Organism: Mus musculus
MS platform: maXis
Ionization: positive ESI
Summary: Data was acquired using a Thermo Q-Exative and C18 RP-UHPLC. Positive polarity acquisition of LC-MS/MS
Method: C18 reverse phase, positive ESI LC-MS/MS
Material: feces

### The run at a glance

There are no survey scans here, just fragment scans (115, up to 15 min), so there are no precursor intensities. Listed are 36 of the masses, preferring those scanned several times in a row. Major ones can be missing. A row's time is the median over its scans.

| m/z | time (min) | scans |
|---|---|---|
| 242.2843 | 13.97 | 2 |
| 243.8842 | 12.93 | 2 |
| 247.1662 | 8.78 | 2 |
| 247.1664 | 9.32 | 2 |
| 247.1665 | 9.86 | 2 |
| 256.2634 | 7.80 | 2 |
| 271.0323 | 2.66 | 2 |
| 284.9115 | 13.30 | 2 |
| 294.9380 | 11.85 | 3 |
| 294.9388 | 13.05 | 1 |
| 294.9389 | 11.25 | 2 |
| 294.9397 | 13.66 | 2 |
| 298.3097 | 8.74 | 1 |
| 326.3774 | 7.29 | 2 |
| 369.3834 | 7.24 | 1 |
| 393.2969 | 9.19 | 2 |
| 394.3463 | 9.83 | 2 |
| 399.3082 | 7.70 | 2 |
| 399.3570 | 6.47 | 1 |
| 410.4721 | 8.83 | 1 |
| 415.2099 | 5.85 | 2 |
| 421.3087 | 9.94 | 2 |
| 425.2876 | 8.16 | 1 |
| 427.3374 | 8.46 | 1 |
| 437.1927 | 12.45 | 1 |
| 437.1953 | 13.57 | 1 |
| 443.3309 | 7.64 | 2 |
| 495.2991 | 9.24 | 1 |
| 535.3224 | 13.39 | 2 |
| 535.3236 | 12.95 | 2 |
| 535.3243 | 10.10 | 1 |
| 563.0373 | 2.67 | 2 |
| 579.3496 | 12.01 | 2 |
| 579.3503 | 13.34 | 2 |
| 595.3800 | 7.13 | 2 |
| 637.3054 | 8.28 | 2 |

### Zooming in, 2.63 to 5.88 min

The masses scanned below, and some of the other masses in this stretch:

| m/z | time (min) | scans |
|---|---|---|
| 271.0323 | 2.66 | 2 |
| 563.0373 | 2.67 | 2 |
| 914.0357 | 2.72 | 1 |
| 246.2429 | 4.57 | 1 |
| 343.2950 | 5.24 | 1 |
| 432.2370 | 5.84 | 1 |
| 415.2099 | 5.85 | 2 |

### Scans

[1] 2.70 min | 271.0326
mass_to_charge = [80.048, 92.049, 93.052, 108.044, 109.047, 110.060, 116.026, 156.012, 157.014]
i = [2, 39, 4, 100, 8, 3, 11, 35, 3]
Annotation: C9H10N4O2S2, seen as [M+H]+. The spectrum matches sulfamethizole, c1cc(N)ccc1S(=O)(=O)Nc1nnc(C)s1 (MSI level 2).
Peak formulas, by exact mass:
92.049 = C6H6N+ (piece *c1ccc(N)cc1)
108.044 = C6H6NO+
110.060 = C6H8NO+
116.026 = C3H6N3S+
156.012 = C6H6NO2S+ (piece *S(=O)(=O)c1ccc(N)cc1)

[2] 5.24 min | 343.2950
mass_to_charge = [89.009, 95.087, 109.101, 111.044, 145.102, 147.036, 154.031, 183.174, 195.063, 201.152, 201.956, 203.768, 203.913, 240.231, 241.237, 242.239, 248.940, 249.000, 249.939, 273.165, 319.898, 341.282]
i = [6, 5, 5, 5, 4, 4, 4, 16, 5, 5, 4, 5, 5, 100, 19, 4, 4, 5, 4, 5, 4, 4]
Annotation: Composition C19H39N2O3+; not identified further.
Peak formulas, by exact mass:
95.087 = C7H11+
109.101 = C8H13+
111.044 = C6H7O2+
145.102 = C11H13+
183.174 = C12H23O+
240.231 = C15H30NO+

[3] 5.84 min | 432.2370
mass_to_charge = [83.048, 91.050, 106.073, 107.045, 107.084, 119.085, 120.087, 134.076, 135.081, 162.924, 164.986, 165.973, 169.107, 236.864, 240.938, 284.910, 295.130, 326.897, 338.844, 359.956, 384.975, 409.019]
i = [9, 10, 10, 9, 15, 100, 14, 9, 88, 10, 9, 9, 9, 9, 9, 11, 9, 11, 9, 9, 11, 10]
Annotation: Composition C22H35NNaO6+; not identified further. This ion alone may not settle the call.
Peak formulas, by exact mass:
107.045 = C5H8NaO+
119.085 = C9H11+
135.081 = C9H11O+
295.130 = C19H19O3+

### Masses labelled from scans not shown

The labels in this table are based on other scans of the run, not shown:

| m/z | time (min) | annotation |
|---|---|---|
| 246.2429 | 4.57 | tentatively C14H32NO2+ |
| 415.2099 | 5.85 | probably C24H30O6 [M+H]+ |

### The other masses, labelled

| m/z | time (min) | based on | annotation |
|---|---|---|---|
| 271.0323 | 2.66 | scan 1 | putatively sulfamethizole, C9H10N4O2S2 [M+H]+, often an added standard |
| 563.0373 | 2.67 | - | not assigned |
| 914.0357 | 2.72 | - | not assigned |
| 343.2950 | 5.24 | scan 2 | C19H39N2O3+ |
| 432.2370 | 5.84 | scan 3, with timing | probably C22H35NNaO6+, though it may just be [M+NH4]+ of the molecule that gives 415.2099 (C24H30O6) |